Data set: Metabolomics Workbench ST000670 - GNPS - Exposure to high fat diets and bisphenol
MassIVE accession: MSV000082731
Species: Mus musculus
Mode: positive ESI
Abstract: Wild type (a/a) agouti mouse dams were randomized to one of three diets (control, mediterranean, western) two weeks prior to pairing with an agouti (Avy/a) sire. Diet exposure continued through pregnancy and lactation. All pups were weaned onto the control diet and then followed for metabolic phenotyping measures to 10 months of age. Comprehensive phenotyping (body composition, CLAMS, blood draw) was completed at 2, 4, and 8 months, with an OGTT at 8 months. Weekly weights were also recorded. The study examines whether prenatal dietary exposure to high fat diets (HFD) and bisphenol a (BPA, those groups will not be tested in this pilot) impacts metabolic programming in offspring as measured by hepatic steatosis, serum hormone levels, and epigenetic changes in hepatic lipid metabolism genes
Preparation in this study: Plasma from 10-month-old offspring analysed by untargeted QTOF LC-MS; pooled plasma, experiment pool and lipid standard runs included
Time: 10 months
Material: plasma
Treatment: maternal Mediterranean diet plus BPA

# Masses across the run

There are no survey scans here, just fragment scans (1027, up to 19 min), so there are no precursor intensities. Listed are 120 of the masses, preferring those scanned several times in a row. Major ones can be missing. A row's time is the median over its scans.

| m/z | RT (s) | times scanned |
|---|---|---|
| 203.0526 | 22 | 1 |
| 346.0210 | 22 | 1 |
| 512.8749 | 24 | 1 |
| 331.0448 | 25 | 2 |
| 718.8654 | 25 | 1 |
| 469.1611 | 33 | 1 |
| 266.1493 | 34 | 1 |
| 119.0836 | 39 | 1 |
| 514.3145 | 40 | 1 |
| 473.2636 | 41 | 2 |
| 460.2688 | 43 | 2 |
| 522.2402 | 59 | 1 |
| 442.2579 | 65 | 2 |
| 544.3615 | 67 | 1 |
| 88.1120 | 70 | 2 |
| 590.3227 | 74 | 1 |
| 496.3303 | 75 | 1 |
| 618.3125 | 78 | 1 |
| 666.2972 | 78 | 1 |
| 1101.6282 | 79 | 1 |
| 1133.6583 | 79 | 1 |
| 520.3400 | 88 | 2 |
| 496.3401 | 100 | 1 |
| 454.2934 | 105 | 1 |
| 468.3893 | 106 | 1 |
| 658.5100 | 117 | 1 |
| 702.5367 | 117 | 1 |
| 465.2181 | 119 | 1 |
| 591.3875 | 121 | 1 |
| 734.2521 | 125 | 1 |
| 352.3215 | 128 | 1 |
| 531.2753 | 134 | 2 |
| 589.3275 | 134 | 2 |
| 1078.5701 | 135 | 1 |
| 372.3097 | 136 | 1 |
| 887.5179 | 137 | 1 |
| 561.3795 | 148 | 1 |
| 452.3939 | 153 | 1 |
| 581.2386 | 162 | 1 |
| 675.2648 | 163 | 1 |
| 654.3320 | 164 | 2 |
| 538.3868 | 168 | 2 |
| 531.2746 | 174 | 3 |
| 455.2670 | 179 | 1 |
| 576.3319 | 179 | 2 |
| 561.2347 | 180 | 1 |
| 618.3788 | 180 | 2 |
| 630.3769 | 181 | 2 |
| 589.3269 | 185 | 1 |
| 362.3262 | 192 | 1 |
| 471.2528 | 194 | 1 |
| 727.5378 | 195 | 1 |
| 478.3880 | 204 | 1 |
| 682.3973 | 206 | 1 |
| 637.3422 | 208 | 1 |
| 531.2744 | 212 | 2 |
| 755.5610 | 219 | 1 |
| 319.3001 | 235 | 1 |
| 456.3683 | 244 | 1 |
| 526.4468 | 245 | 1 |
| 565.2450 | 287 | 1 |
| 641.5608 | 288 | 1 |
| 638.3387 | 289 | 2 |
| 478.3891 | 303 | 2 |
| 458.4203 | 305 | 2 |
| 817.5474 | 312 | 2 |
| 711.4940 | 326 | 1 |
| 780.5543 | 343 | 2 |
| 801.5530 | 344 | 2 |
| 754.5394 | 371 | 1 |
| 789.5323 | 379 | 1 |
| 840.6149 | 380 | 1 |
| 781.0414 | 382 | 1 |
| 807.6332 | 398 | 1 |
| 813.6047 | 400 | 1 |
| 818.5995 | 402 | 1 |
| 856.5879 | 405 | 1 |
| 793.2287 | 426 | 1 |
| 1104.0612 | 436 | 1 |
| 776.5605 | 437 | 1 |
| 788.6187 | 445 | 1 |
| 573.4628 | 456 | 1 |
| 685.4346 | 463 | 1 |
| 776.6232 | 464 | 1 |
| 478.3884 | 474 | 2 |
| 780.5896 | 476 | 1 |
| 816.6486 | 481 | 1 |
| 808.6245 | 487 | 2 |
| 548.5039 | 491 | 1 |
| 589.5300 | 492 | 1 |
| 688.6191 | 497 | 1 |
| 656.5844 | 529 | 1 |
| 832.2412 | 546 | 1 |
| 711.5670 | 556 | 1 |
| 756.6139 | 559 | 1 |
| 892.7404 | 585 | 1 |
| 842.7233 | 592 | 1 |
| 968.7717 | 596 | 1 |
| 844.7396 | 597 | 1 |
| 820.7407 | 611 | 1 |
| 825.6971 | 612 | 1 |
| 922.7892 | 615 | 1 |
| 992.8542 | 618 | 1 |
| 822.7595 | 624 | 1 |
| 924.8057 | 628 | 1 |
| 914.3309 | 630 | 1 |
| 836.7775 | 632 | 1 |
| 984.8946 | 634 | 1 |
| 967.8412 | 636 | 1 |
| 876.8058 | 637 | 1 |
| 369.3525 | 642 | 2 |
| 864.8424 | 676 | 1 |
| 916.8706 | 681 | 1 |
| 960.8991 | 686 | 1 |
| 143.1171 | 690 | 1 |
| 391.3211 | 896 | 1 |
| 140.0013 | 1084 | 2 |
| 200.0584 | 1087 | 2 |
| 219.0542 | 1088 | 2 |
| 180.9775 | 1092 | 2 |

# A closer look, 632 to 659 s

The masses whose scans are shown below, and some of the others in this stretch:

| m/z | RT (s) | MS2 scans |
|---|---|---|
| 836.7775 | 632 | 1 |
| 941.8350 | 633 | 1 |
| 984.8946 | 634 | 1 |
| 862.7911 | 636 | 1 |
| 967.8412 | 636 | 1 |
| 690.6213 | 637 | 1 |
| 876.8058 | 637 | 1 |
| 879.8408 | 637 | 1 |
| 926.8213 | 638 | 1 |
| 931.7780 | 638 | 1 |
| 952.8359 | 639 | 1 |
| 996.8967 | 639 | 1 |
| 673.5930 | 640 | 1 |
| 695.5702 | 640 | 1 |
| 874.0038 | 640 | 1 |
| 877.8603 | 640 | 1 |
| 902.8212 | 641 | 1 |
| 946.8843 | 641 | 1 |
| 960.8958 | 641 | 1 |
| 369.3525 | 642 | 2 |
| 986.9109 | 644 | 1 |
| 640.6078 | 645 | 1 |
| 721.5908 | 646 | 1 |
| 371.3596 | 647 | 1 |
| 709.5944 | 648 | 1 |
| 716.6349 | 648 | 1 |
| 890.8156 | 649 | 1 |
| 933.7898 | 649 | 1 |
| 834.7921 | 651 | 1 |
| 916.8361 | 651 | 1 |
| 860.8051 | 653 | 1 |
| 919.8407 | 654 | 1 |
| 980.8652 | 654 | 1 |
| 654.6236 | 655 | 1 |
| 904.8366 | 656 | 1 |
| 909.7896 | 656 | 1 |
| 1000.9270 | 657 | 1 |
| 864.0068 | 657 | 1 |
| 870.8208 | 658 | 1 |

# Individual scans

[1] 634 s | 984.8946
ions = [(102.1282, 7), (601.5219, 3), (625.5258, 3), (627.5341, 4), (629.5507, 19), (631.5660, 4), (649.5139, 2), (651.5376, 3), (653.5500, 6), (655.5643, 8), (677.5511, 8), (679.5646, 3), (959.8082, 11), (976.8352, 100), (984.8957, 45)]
Ion formula probably C63H118NO6+. Much of the strong signal is not assigned to this ion.

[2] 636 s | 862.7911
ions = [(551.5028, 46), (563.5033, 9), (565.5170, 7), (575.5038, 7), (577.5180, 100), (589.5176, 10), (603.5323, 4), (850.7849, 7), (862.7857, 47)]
Level 3: TG 51:2 | C54H100O6 | [M+NH4]+. Sum composition; the individual chains are not resolved.
Peak assignments: m/z 551.5028 C35H67O4+; m/z 563.5033 C36H67O4+; m/z 565.5170 C36H69O4+; m/z 575.5038 C37H67O4+; m/z 577.5180 C37H69O4+; m/z 589.5176 C38H69O4+; m/z 603.5323 C39H71O4+; m/z 862.7857 C54H104NO6+ (precursor)

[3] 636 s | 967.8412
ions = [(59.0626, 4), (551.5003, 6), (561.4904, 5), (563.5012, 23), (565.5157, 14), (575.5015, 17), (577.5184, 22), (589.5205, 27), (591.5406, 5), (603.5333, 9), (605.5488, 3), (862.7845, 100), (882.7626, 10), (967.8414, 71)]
Ion formula probably C61H111N2O6+. Another ion of the same compound would help confirm this.
Peak assignments: m/z 551.5003 C35H67O4+; m/z 565.5157 C36H69O4+; m/z 589.5205 C38H69O4+; m/z 591.5406 C37H71N2O3+; m/z 862.7845 C54H104NO6+; m/z 882.7626 C60H100NO3+; m/z 967.8414 C61H111N2O6+ (precursor)

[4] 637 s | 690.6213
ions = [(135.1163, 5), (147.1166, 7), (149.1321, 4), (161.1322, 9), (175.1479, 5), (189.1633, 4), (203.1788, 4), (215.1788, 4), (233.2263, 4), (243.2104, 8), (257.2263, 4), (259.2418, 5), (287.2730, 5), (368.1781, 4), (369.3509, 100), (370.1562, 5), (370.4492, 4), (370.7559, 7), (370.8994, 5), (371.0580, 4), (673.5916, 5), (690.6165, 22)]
[M+NH4]+ of CE 20:4, C47H76O2 (rule-based lipid annotation). Double-bond position and branching are not determined.
Peak assignments: m/z 135.1163 C10H15+; m/z 147.1166 C11H15+; m/z 161.1322 C12H17+; m/z 175.1479 C13H19+; m/z 233.2263 C17H29+; m/z 243.2104 C18H27+; m/z 257.2263 C19H29+; m/z 259.2418 C19H31+; m/z 287.2730 C21H35+; m/z 369.3509 C27H45+; m/z 673.5916 C47H77O2+ loss of NH3; m/z 690.6165 C47H80NO2+ (precursor)

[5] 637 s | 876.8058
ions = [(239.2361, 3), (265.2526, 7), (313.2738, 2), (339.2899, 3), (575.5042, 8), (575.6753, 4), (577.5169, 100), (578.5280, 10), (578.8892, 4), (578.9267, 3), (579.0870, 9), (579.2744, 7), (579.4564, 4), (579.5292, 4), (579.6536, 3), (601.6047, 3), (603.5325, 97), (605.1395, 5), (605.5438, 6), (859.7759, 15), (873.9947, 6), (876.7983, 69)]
triacylglycerol; TG 52:2; C55H102O6; [M+NH4]+.
Peak assignments: m/z 265.2526 C18H33O+; m/z 575.5042 C37H67O4+; m/z 577.5169 C37H69O4+; m/z 603.5325 C39H71O4+; m/z 859.7759 C55H103O6+ loss of NH3; m/z 876.7983 C55H106NO6+ (precursor)

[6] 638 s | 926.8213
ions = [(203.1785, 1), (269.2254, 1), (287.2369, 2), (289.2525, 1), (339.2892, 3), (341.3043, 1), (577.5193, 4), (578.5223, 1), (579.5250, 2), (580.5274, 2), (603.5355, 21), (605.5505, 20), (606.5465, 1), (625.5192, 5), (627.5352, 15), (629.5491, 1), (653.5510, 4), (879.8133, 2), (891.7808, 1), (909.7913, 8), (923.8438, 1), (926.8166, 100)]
Level 3: TG 56:5 | C59H104O6 | [M+NH4]+.
Peak assignments: m/z 203.1785 C15H23+; m/z 269.2254 C20H29+; m/z 287.2369 C20H31O+; m/z 289.2525 C20H33O+; m/z 339.2892 C21H39O3+; m/z 341.3043 C21H41O3+; m/z 577.5193 C37H69O4+; m/z 580.5274 C36H70NO4+; m/z 603.5355 C39H71O4+; m/z 605.5505 C39H73O4+; m/z 606.5465 C38H72NO4+; m/z 625.5192 C41H69O4+; m/z 627.5352 C41H71O4+; m/z 629.5491 C41H73O4+; m/z 653.5510 C43H73O4+; m/z 891.7808 C59H103O5+ loss of H2O + NH3; m/z 909.7913 C59H105O6+ loss of NH3; m/z 926.8166 C59H108NO6+ (precursor)

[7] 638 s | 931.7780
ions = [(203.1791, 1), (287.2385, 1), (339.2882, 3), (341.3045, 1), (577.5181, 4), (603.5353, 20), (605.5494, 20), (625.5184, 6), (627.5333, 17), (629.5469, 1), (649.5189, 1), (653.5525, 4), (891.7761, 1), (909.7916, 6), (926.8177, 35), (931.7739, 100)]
Comes out with scan 6, and the two masses fit one molecule, C59H104O6, as [M+NH4]+ there and [M+Na]+ here. So this ion is probably C59H104NaO6+.

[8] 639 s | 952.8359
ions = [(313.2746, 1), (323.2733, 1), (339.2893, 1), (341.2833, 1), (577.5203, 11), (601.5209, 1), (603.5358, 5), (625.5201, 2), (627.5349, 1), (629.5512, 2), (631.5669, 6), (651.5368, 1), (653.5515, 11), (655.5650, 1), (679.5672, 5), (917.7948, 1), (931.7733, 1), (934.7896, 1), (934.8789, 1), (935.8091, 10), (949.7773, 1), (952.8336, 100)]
Level 3: TG 58:6 | C61H106O6 | [M+NH4]+. Only the total of carbons and double bonds is known.
Peak assignments: m/z 313.2746 C19H37O3+; m/z 323.2733 C24H35+; m/z 339.2893 C21H39O3+; m/z 341.2833 C24H37O+; m/z 577.5203 C37H69O4+; m/z 601.5209 C39H69O4+; m/z 603.5358 C39H71O4+; m/z 625.5201 C41H69O4+; m/z 627.5349 C41H71O4+; m/z 629.5512 C41H73O4+; m/z 631.5669 C41H75O4+; m/z 651.5368 C43H71O4+; m/z 653.5515 C43H73O4+; m/z 655.5650 C43H75O4+; m/z 679.5672 C45H75O4+; m/z 917.7948 C61H105O5+ loss of H2O + NH3; m/z 935.8091 C61H107O6+ loss of NH3; m/z 952.8336 C61H110NO6+ (precursor)

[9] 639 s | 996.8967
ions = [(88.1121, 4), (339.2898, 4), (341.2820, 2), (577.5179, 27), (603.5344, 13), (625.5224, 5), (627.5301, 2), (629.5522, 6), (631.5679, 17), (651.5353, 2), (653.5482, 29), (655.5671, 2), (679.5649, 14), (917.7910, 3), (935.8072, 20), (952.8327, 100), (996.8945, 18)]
Ion formula probably C64H118NO6+. Class: Glycerolipids.
Peak assignments: m/z 577.5179 C37H69O4+; m/z 603.5344 C39H71O4+; m/z 625.5224 C41H69O4+; m/z 629.5522 C41H73O4+; m/z 631.5679 C41H75O4+; m/z 653.5482 C43H73O4+; m/z 952.8327 C61H110NO6+ loss of C3H8; m/z 996.8945 C64H118NO6+ (precursor)

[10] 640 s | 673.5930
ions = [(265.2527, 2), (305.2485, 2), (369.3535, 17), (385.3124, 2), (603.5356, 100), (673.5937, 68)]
Elutes with scan 4, and the two masses fit one molecule, C47H76O2, as [M+NH4]+ there and [M+H]+ here. The ion is then C47H77O2+.

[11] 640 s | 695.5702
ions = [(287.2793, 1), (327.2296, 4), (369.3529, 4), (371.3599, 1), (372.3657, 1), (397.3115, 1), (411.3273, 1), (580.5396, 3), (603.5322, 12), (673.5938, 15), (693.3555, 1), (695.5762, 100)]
Ion formula probably C47H76NaO2+. Another ion of the same compound would help confirm this.

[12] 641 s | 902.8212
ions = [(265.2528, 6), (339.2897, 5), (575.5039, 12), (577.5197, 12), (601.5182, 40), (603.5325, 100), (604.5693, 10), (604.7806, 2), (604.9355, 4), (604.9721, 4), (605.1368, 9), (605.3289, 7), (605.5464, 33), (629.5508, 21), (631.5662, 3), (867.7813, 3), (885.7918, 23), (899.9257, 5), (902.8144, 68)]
triacylglycerol; TG 54:3; C57H104O6; [M+NH4]+.
Peak assignments: m/z 265.2528 C18H33O+; m/z 339.2897 C21H39O3+; m/z 575.5039 C37H67O4+; m/z 577.5197 C37H69O4+; m/z 601.5182 C39H69O4+; m/z 603.5325 C39H71O4+; m/z 604.5693 C39H74NO3+; m/z 605.5464 C39H73O4+; m/z 629.5508 C41H73O4+; m/z 885.7918 C57H105O6+ loss of NH3; m/z 902.8144 C57H108NO6+ (precursor)

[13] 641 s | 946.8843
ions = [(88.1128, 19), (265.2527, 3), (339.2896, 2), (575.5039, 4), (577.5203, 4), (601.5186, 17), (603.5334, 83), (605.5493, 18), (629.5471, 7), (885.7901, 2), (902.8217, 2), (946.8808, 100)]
Ion formula probably C60H116NO6+.
Peak assignments: m/z 575.5039 C37H67O4+; m/z 577.5203 C37H69O4+; m/z 603.5334 C39H71O4+; m/z 605.5493 C39H73O4+; m/z 946.8808 C60H116NO6+ (precursor)

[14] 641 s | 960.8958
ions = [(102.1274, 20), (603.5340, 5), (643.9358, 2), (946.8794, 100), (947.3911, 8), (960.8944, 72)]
Ion formula probably C61H118NO6+.
Peak assignments: m/z 603.5340 C39H71O4+; m/z 946.8794 C60H116NO6+ loss of CH2; m/z 960.8944 C61H118NO6+ (precursor)

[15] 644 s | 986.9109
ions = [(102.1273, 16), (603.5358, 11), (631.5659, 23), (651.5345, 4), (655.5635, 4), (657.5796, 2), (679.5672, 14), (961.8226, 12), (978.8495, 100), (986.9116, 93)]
Ion formula probably C63H118NO6+. What was isolated is the M+2 isotope of that ion.

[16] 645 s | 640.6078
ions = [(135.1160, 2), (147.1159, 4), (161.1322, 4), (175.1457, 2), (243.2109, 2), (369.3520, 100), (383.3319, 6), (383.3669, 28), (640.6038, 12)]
cholesteryl ester; CE 16:1; C43H74O2; [M+NH4]+. The chain is known only by its carbons and double bonds.
Peak assignments: m/z 369.3520 C27H45+; m/z 383.3319 C27H43O+; m/z 383.3669 C28H47+; m/z 640.6038 C43H78NO2+ (precursor)

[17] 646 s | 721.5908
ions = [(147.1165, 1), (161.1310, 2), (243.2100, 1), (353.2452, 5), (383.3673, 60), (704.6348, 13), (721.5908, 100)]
Tentatively the lipid CE 22:5 (C49H78O2, [M+Na]+). Another ion of the same compound would help confirm this.

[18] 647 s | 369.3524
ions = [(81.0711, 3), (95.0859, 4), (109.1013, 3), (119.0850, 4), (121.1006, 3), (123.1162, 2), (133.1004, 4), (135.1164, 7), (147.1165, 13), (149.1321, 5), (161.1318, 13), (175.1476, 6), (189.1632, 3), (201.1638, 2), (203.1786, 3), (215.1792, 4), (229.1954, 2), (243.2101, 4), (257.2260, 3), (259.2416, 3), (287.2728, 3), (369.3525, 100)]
Composition C27H45+; not identified further. Class: Steroids and steroid derivatives.
Peak assignments: m/z 81.0711 C6H9+; m/z 95.0859 C7H11+; m/z 109.1013 C8H13+; m/z 119.0850 C9H11+; m/z 121.1006 C9H13+; m/z 123.1162 C9H15+; m/z 133.1004 C10H13+; m/z 135.1164 C10H15+; m/z 147.1165 C11H15+; m/z 149.1321 C11H17+; m/z 161.1318 C12H17+; m/z 175.1476 C13H19+; m/z 189.1632 C14H21+; m/z 201.1638 C15H21+; m/z 203.1786 C15H23+; m/z 215.1792 C16H23+; m/z 229.1954 C17H25+; m/z 243.2101 C18H27+; m/z 257.2260 C19H29+; m/z 259.2416 C19H31+; m/z 287.2728 C21H35+ loss of C6H10; m/z 369.3525 C27H45+ (precursor)

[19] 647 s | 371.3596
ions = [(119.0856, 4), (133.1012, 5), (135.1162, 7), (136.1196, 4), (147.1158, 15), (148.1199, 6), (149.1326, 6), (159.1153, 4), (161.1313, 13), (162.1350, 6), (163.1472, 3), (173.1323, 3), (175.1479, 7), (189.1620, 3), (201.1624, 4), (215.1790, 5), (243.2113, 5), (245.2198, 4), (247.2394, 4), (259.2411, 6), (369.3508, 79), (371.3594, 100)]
Ion formula probably C27H45+. What was isolated is the M+2 isotope of that ion.

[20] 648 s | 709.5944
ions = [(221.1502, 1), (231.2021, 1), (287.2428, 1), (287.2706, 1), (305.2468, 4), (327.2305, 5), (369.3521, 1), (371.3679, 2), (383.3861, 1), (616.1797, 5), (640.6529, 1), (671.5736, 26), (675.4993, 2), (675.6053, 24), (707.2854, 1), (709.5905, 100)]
Tentatively SE 28:1/20:4, CCCCCC=CCC=CCC=CCC=CCCCC(=O)OC1CCC2(C)C(=CCC3C2CCC2(C)C(C(C)CCC(C)C(C)C)CCC32)C1 or a related isomer (C48H78O2, [M+Na]+). Another ion of the same compound would help confirm this.

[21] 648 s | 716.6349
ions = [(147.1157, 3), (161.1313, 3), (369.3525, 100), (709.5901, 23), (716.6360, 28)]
Comes out with scan 17, and the two masses fit one molecule, C49H78O2, as [M+Na]+ there and [M+NH4]+ here. Fragments are those of a cholesteryl ester. Mass fits CE 22:5, C49H78O2, as [M+NH4]+.
Peak assignments: m/z 369.3525 C27H45+; m/z 716.6360 C49H82NO2+ (precursor)

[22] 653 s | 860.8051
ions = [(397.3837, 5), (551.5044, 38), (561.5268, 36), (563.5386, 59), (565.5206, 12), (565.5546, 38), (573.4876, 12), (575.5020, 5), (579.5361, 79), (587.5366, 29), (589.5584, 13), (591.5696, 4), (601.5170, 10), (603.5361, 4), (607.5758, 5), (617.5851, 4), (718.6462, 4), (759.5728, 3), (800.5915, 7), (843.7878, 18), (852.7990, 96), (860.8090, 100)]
Composition C55H106NO5+; not identified further. A better scan would help confirm this.
Peak assignments: m/z 397.3837 C29H49+; m/z 551.5044 C35H67O4+; m/z 561.5268 C37H69O3+; m/z 563.5386 C37H71O3+; m/z 565.5206 C36H69O4+; m/z 565.5546 C37H73O3+; m/z 575.5020 C37H67O4+; m/z 579.5361 C37H71O4+; m/z 587.5366 C39H71O3+; m/z 589.5584 C39H73O3+; m/z 591.5696 C39H75O3+; m/z 603.5361 C39H71O4+; m/z 617.5851 C41H77O3+; m/z 860.8090 C55H106NO5+ (precursor)

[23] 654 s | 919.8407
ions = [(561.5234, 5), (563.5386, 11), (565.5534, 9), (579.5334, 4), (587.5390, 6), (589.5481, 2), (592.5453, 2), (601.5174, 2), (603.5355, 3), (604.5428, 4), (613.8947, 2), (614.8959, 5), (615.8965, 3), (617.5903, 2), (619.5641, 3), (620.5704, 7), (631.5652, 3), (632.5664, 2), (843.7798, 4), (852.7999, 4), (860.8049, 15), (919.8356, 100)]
Ion formula probably C57H111N2O6+. Another ion of the same compound would help confirm this.
Peak assignments: m/z 563.5386 C37H71O3+; m/z 565.5534 C37H73O3+; m/z 579.5334 C37H71O4+; m/z 589.5481 C34H73N2O5+; m/z 601.5174 C34H69N2O6+; m/z 617.5903 C41H77O3+; m/z 632.5664 C40H74NO4+; m/z 843.7798 C55H103O5+ loss of C2H8N2O; m/z 852.7999 C53H106NO6+ loss of C4H5N; m/z 860.8049 C55H106NO5+ loss of C2H5NO; m/z 919.8356 C57H111N2O6+ (precursor)

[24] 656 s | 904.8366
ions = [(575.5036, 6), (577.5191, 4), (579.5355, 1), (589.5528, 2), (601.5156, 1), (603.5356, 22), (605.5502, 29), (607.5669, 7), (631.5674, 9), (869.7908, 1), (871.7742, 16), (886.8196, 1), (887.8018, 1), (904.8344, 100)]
[M+NH4]+ of TG 54:2, C57H106O6 (rule-based lipid annotation).
Peak assignments: m/z 575.5036 C37H67O4+; m/z 577.5191 C37H69O4+; m/z 589.5528 C39H73O3+; m/z 603.5356 C39H71O4+; m/z 605.5502 C39H73O4+; m/z 607.5669 C39H75O4+; m/z 631.5674 C41H75O4+; m/z 904.8344 C57H110NO6+ (precursor)

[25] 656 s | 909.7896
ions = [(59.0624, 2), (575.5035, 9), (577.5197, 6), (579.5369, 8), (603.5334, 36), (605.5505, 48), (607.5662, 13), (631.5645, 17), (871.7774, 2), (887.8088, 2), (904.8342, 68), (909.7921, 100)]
Elutes with scan 24, and together they fit one molecule, C57H106O6, as [M+NH4]+ there and [M+Na]+ here. So this ion is probably C57H106NaO6+.

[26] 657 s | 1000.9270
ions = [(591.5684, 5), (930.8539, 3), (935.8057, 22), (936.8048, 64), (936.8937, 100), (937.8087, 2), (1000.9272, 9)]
Ion formula probably C64H122NO6+. A better scan would help confirm this.
Peak assignments: m/z 591.5684 C39H75O3+; m/z 936.8937 C59H118NO6+ loss of C5H4; m/z 1000.9272 C64H122NO6+ (precursor)

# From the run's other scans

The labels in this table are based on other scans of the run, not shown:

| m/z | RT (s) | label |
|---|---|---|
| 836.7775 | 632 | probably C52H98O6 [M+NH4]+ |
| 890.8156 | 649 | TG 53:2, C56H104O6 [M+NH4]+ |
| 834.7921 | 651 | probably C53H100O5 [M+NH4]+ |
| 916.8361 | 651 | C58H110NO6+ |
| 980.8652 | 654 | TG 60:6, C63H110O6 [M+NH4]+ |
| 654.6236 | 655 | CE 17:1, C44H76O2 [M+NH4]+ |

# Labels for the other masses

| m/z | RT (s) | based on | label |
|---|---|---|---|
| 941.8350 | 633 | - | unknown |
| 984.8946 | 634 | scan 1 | tentatively C63H118NO6+ (the spectrum may be mixed) |
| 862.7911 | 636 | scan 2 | TG 51:2, C54H100O6 [M+NH4]+ |
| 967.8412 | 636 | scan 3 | tentatively C61H111N2O6+ |
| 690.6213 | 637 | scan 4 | CE 20:4, C47H76O2 [M+NH4]+ |
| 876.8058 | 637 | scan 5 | TG 52:2, C55H102O6 [M+NH4]+ |
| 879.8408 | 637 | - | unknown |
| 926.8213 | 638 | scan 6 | TG 56:5, C59H104O6 [M+NH4]+ |
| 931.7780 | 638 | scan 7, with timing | probably [M+Na]+ of the molecule that gives 926.8213 (TG 56:5) |
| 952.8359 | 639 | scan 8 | TG 58:6, C61H106O6 [M+NH4]+ |
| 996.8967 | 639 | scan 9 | tentatively C64H118NO6+ |
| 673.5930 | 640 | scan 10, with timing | probably [M+H]+ of the molecule that gives 690.6213 (CE 20:4) |
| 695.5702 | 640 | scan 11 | tentatively C47H76NaO2+ |
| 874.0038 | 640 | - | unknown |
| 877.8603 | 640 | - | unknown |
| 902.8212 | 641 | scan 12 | TG 54:3, C57H104O6 [M+NH4]+ |
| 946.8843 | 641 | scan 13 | tentatively C60H116NO6+ |
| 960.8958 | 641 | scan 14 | tentatively C61H118NO6+ |
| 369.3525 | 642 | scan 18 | C27H45+ |
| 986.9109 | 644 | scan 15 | perhaps an isotope peak of C63H118NO6+ |
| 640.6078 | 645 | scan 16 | CE 16:1, C43H74O2 [M+NH4]+ |
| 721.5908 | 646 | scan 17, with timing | probably [M+Na]+ of the molecule that gives 716.6349 (CE 22:5) |
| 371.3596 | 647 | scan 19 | perhaps an isotope peak of C27H45+ |
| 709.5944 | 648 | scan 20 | tentatively SE 28:1/20:4 or an isomer, C48H78O2 [M+Na]+ |
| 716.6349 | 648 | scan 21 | CE 22:5, C49H78O2 [M+NH4]+ |
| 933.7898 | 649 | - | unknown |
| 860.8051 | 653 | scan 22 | probably C55H106NO5+ |
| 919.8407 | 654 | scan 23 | tentatively C57H111N2O6+ |
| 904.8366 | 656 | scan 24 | TG 54:2, C57H106O6 [M+NH4]+ |
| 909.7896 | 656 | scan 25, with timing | probably [M+Na]+ of the molecule that gives 904.8366 (TG 54:2) |
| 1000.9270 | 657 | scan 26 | tentatively C64H122NO6+ |
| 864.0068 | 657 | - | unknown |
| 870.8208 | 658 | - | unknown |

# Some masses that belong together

- At 637 s, 2 masses probably come from one molecule, CE 20:4 (C47H76O2): 690.6213 [M+NH4]+ and 673.5930 [M+H]+.
- At 638 s, 2 masses probably come from one molecule, TG 56:5 (C59H104O6): 926.8213 [M+NH4]+ and 931.7780 [M+Na]+.
- At 648 s, 2 masses probably come from one molecule, CE 22:5 (C49H78O2): 716.6349 [M+NH4]+ and 721.5908 [M+Na]+.
- At 656 s, 2 masses probably come from one molecule, TG 54:2 (C57H106O6): 904.8366 [M+NH4]+ and 909.7896 [M+Na]+.